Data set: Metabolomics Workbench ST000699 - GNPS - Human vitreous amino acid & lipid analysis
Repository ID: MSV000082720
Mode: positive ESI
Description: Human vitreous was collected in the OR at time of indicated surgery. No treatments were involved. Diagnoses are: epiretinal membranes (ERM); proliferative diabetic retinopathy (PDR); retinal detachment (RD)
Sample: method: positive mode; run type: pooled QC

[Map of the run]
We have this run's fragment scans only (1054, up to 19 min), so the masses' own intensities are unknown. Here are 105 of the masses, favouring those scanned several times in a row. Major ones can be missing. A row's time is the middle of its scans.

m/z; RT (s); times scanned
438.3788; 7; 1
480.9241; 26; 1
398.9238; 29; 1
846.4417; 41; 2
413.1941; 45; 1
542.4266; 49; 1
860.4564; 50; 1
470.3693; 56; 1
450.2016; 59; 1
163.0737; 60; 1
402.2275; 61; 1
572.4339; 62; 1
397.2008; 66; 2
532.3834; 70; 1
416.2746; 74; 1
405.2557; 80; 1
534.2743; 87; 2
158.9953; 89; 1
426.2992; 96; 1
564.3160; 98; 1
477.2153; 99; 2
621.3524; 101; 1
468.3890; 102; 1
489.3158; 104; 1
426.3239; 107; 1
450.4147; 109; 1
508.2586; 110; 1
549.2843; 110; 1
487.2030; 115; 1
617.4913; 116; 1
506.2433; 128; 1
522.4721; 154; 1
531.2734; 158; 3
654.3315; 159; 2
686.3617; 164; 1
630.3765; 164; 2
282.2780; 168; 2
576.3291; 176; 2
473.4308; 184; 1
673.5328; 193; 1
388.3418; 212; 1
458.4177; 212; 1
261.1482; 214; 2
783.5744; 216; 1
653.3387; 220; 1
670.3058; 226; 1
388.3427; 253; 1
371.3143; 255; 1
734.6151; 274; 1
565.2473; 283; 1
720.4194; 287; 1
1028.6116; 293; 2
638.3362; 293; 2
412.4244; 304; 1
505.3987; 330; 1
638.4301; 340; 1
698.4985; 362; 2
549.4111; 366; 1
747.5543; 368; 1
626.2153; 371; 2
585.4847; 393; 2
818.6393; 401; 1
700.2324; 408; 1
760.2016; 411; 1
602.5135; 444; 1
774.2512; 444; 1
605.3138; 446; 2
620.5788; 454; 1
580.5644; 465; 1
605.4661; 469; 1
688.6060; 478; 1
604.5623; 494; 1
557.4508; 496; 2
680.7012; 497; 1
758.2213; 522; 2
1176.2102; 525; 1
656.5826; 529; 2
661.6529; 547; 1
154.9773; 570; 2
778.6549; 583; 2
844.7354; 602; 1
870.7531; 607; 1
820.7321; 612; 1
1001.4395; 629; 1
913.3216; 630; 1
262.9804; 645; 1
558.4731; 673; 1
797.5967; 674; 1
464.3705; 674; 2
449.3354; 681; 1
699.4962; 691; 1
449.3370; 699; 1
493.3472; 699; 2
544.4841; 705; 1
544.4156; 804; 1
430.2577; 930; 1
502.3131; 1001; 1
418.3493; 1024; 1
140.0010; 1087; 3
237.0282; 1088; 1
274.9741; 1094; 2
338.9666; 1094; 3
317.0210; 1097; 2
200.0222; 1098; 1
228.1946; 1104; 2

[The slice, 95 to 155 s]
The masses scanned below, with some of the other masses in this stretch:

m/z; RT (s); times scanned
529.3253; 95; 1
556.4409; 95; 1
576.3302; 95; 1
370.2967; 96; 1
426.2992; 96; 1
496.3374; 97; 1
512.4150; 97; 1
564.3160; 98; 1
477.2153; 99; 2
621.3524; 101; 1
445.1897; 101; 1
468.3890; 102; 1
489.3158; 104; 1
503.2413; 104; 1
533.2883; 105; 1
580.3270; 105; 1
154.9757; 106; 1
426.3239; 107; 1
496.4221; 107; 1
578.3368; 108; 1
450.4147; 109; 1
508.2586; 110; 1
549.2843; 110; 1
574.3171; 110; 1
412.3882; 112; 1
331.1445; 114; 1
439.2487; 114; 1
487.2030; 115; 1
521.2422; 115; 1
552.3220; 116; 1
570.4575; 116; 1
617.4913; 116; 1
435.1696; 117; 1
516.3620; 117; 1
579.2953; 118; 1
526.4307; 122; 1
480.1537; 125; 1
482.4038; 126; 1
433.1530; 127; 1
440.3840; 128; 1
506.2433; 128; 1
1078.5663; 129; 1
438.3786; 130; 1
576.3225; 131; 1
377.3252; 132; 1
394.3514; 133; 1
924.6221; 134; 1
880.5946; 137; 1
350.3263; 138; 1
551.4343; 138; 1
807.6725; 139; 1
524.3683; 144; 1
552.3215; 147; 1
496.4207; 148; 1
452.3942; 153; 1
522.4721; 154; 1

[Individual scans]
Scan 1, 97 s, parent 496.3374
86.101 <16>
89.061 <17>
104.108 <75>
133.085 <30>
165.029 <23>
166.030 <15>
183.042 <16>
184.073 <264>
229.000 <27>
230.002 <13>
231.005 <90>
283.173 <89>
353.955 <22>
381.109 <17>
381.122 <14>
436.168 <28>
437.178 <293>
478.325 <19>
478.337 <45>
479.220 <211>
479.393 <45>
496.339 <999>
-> LPC 16:0, C24H50NO7P, [M+H]+; lysophosphatidylcholine by its class-specific fragments. Branching and the place of the chain on the backbone are not determined.
Peak formulas, by exact mass: 104.108 C5H14NO+; 183.042 C5H12O5P+; 184.073 C5H15NO4P+; 496.339 C24H51NO7P+ (precursor)

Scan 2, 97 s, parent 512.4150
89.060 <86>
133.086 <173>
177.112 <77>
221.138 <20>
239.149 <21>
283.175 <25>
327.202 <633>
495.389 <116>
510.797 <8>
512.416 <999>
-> C26H58NO8+; most likely C26H54O8 as [M+NH4]+. No structure assigned. Confidence 0.97. Likely class: Organooxygen compounds.
Peak formulas, by exact mass: 89.060 C4H9O2+; 133.086 C6H13O3+; 177.112 C8H17O4+; 327.202 C14H31O8+; 495.389 C26H55O8+; 512.416 C26H58NO8+ (precursor)
Structure candidates for C26H54O8 [M+NH4]+, most likely first: Dodecylheptaglycol, CCCCCCCCCCCCOCCOCCOCCOCCOCCOCCOCCO (18%); CCCCCCCCCCC(C)OCCOCCOCCOCCOCCOCCOCCO (in silico) (7%); CCCCCCCC(CCCC)OCCOCCOCCOCCOCCOCCOCCO (6%); none of these (69%)

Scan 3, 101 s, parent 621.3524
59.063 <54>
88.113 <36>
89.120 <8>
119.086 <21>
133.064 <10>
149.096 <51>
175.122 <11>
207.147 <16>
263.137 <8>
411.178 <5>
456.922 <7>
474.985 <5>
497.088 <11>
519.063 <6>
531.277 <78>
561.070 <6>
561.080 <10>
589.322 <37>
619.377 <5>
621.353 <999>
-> Fragments with one fitting formula: 119.086 C9H11+, 88.113 C5H14N+. Formula: undetermined. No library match.

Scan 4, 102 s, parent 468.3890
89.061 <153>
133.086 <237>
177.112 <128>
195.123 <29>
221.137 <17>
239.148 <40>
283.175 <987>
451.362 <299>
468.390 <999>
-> C24H54NO7+; most likely C24H50O7 as [M+NH4]+. No structure assigned. Confidence 0.98. Likely class: Organooxygen compounds.
Peak formulas, by exact mass: 239.148 C10H23O6+; 283.175 C12H27O7+; 451.362 C24H51O7+; 468.390 C24H54NO7+ (precursor)
Structure candidates for C24H50O7 [M+NH4]+, most likely first: Hexaethylene glycol monododecyl ether, CCCCCCCCCCCCOCCOCCOCCOCCOCCOCCO (45%); CCCCCCCCCCC(C)OCCOCCOCCOCCOCCOCCO (in silico) (4%); CCCCCCCC(CCCC)OCCOCCOCCOCCOCCOCCO (3%); none of these (48%)

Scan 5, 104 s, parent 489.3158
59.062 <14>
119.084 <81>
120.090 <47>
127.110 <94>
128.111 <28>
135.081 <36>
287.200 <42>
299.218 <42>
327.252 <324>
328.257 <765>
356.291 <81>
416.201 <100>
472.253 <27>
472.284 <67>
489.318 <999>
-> Elutes with scan 4, and together they fit one molecule, C24H50O7, as [M+NH4]+ there and [M+K]+ here. That would make the ion C24H50KO7+.

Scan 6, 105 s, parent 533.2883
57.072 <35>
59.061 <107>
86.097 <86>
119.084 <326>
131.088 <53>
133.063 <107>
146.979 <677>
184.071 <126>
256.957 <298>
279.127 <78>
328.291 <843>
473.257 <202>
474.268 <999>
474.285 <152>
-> Fragments with one fitting formula: 86.097 C5H12N+, 59.061 C2H7N2+. Formula: undetermined. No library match.

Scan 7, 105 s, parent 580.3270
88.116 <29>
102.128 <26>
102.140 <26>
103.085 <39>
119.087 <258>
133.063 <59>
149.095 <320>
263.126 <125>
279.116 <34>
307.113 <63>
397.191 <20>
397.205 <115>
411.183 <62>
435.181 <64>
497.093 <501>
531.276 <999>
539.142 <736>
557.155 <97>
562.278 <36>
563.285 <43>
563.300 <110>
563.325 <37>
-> Losses from the precursor: NH3 to 563.300. Fragments with one fitting formula: 119.087 C9H11+. Formula: undetermined. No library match.

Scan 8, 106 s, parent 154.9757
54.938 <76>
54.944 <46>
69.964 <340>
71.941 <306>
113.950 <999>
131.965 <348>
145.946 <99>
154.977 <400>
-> Reads as inorganic or metal-containing ion. Confidence 0.80.

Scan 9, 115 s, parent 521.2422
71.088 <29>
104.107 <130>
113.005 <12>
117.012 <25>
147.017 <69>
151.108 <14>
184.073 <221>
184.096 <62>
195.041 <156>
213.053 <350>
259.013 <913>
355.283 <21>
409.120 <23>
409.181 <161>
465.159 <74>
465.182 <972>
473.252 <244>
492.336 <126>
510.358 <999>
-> Losses from the precursor: C4H8 to 465.182. Fragments with one fitting formula: 104.107 C5H14NO+. Formula: undetermined. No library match.

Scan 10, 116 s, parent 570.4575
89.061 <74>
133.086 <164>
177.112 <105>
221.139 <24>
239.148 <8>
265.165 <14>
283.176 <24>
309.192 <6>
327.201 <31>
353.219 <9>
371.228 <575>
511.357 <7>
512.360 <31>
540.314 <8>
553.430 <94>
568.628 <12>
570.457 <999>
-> C29H64NO9+; most likely C29H60O9 as [M+NH4]+. No structure assigned. Confidence 0.96.
Peak formulas, by exact mass: 89.061 C4H9O2+; 133.086 C6H13O3+; 177.112 C8H17O4+; 221.139 C10H21O5+; 283.176 C12H27O7+; 327.201 C14H31O8+; 371.228 C16H35O9+; 553.430 C29H61O9+; 570.457 C29H64NO9+ (precursor)
Structure candidates for C29H60O9 [M+NH4]+, most likely first: CCCCCCCCCCCC(C)OCCOCCOCCOCCOCCOCCOCCOCCO (23%); CCCCCCCCCCCCCOCCOCCOCCOCCOCCOCCOCCOCCO (6%); CCCCCCC(CCCCCC)OCCOCCOCCOCCOCCOCCOCCOCCO (in silico) (3%); none of these (68%)

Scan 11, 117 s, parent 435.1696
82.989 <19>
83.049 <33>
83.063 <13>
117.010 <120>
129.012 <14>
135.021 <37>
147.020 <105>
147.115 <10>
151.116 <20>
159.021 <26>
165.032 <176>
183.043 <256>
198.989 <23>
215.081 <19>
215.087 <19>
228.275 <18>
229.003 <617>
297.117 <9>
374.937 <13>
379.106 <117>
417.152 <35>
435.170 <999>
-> C19H33O7P2+; most likely C19H32O7P2 as [M+H]+. No structure assigned. Confidence 0.95.
Peak formulas, by exact mass: 83.049 C5H7O+; 135.021 C4H8O3P+; 147.020 C5H8O3P+; 159.021 C6H8O3P+; 165.032 C5H10O4P+; 229.003 C5H11O6P2+; 379.106 C15H25O7P2+; 435.170 C19H33O7P2+ (precursor)
Structure candidates for C19H32O7P2 [M+H]+, most likely first: CC(C)(C)c1ccc(OP2OCC(CO)(COP(O)O)CO2)c(C(C)(C)C)c1 (in silico) (20%); none of these (80%)

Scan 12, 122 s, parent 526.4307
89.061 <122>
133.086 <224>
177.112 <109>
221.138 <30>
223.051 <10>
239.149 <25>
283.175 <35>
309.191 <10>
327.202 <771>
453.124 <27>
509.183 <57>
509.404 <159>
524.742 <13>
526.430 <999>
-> C27H60NO8+; most likely C27H56O8 as [M+NH4]+. No structure assigned. Confidence 0.92.
Peak formulas, by exact mass: 283.175 C12H27O7+; 327.202 C14H31O8+; 509.404 C27H57O8+; 526.430 C27H60NO8+ (precursor)

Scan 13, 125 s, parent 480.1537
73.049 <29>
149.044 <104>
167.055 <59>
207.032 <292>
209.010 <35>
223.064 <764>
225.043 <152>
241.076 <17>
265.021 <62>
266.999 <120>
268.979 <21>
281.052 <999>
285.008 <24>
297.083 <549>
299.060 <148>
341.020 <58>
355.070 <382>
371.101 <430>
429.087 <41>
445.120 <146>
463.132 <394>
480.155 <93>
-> Losses from the precursor: H2O + NH3 to 445.120. Formula: undetermined. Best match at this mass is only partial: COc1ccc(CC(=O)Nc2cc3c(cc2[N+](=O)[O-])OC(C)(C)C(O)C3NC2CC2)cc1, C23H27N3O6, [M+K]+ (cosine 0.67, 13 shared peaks).

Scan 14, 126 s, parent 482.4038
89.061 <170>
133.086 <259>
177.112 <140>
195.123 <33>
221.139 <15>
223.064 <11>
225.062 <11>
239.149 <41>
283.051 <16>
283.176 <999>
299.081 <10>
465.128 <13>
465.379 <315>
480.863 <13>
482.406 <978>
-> C25H56NO7+; most likely C25H52O7 as [M+NH4]+. No structure assigned. Confidence 0.94.
Peak formulas, by exact mass: 239.149 C10H23O6+; 283.176 C12H27O7+; 465.379 C25H53O7+; 482.406 C25H56NO7+ (precursor)
Structure candidates for C25H52O7 [M+NH4]+, most likely first: CCCCCCCCCCCCCOCCOCCOCCOCCOCCOCCO (22%); CCCCCCCCCCCC(C)OCCOCCOCCOCCOCCOCCO (in silico) (10%); none of these (68%)

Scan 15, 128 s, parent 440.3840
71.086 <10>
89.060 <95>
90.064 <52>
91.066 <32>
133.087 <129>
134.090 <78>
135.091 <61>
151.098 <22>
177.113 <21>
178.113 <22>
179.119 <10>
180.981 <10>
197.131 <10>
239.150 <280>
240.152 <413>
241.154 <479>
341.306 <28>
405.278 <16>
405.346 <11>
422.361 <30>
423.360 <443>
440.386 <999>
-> Ion formula probably C23H52NO6+. The selected precursor is its M+2 isotope peak.

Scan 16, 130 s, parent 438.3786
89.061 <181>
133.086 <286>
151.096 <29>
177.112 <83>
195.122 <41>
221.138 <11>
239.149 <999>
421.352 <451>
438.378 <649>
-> C23H52NO6+; most likely C23H48O6 as [M+NH4]+. No structure assigned. Confidence 0.98.
Peak formulas, by exact mass: 195.122 C8H19O5+; 239.149 C10H23O6+; 421.352 C23H49O6+; 438.378 C23H52NO6+ (precursor)
Structure candidates for C23H48O6 [M+NH4]+, most likely first: 2-[2-[2-[2-(2-tridecoxyethoxy)ethoxy]ethoxy]ethoxy]ethanol, CCCCCCCCCCCCCOCCOCCOCCOCCOCCO (20%); CCCCCCCCCCCC(C)OCCOCCOCCOCCOCCO (in silico) (8%); CC(C)CC(C)CCCC(C)CCOCCOCCOCCOCCOCCO (3%); none of these (69%)

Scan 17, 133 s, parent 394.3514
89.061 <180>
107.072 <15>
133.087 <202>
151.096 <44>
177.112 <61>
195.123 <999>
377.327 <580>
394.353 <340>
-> C21H48NO5+; most likely C21H44O5 as [M+NH4]+. No structure assigned. Confidence 0.95.
Peak formulas, by exact mass: 151.096 C6H15O4+; 195.123 C8H19O5+; 377.327 C21H45O5+; 394.353 C21H48NO5+ (precursor)
Structure candidates for C21H44O5 [M+NH4]+, most likely first: 2-[2-[2-(2-tridecoxyethoxy)ethoxy]ethoxy]ethanol, CCCCCCCCCCCCCOCCOCCOCCOCCO (26%); 2-[2-[2-[2-(11-methyldodecoxy)ethoxy]ethoxy]ethoxy]ethanol, CC(C)CCCCCCCCCCOCCOCCOCCOCCO (3%); none of these (71%)

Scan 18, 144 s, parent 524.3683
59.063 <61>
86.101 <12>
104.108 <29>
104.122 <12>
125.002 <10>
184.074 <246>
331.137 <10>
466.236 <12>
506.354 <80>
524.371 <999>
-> Level 3: LPC 18:0 | C26H54NO7P | [M+H]+. The spectrum gives chain length, not branching or attachment site.
Peak formulas, by exact mass: 104.108 C5H14NO+; 184.074 C5H15NO4P+; 524.371 C26H55NO7P+ (precursor)

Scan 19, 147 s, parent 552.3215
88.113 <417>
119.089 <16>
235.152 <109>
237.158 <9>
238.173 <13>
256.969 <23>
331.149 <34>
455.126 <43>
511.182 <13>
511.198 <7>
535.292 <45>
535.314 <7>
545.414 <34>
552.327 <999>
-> Fragments with one fitting formula: 88.113 C5H14N+. Formula: undetermined. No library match.

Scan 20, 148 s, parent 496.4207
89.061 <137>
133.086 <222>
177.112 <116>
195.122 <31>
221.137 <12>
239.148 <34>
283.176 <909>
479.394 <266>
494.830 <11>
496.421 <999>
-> C26H58NO7+; most likely C26H54O7 as [M+NH4]+. No structure assigned. Confidence 0.99.
Peak formulas, by exact mass: 283.176 C12H27O7+; 479.394 C26H55O7+; 496.421 C26H58NO7+ (precursor)

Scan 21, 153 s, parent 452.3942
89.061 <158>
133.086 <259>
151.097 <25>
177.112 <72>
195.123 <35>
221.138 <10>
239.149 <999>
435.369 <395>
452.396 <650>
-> C24H54NO6+; most likely C24H50O6 as [M+NH4]+. No structure assigned. Confidence 0.98.
Peak formulas, by exact mass: 239.149 C10H23O6+; 435.369 C24H51O6+; 452.396 C24H54NO6+ (precursor)
Structure candidates for C24H50O6 [M+NH4]+, most likely first: CCCCCCCCCCCCCCOCCOCCOCCOCCOCCO (43%); CCCCCCCCCCCCC(C)OCCOCCOCCOCCOCCO (in silico) (5%); none of these (52%)

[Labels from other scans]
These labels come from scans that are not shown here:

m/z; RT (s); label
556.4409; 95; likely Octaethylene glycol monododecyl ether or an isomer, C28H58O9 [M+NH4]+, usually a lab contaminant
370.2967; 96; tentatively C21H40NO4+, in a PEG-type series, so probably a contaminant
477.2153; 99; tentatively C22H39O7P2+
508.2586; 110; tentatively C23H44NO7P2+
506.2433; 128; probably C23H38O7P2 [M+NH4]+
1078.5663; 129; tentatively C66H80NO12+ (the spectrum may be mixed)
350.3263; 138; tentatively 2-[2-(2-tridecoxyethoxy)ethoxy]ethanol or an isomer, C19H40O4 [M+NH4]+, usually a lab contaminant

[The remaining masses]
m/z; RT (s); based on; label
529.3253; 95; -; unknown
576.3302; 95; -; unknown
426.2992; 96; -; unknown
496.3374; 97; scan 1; LPC 16:0, C24H50NO7P [M+H]+
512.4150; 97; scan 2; probably C26H54O8 [M+NH4]+, in a PEG-type series, so probably a contaminant
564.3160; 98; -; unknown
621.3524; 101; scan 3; unknown
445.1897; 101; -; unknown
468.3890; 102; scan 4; probably C24H50O7 [M+NH4]+, in a PEG-type series, so probably a contaminant
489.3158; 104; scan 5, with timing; probably [M+K]+ of the molecule that gives 468.3890 (C24H50O7), in a PEG-type series, so probably a contaminant
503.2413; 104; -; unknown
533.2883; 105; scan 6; unknown
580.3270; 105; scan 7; unknown
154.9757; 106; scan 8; probably an inorganic or metal-containing ion
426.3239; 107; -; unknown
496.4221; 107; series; probably an ethoxylated polymer, in a series 44.026 Da apart in neutral mass
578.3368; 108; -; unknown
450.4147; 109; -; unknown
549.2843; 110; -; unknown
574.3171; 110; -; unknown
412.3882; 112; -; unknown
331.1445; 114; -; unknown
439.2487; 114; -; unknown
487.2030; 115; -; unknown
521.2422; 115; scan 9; unknown
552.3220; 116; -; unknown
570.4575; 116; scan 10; probably C29H60O9 [M+NH4]+, in a PEG-type series, so probably a contaminant
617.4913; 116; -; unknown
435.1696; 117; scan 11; probably C19H32O7P2 [M+H]+
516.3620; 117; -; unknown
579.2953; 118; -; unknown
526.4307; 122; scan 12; probably C27H56O8 [M+NH4]+, in a PEG-type series, so probably a contaminant
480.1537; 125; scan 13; unknown
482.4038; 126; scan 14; probably C25H52O7 [M+NH4]+, in a PEG-type series, so probably a contaminant
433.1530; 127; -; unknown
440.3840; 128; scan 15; perhaps an isotope peak of C23H52NO6+
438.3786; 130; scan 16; probably C23H48O6 [M+NH4]+, in a PEG-type series, so probably a contaminant
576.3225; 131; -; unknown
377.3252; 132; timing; probably [M+H]+ of the molecule that gives 394.3514 (C21H44O5), in a PEG-type series, so probably a contaminant
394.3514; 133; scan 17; probably C21H44O5 [M+NH4]+, in a PEG-type series, so probably a contaminant
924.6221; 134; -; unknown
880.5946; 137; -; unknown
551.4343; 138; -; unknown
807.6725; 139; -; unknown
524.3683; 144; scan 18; LPC 18:0, C26H54NO7P [M+H]+
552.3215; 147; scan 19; unknown
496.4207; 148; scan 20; probably C26H54O7 [M+NH4]+, in a PEG-type series, so probably a contaminant
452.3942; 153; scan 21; probably C24H50O6 [M+NH4]+, in a PEG-type series, so probably a contaminant
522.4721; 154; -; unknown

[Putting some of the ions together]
- At 102 s, 2 masses probably come from one molecule, C24H50O7, in a PEG-type series, so probably a contaminant: 468.3890 [M+NH4]+ and 489.3158 [M+K]+.
- At 133 s, 2 masses probably come from one molecule, C21H44O5, in a PEG-type series, so probably a contaminant: 394.3514 [M+NH4]+ and 377.3252 [M+H]+.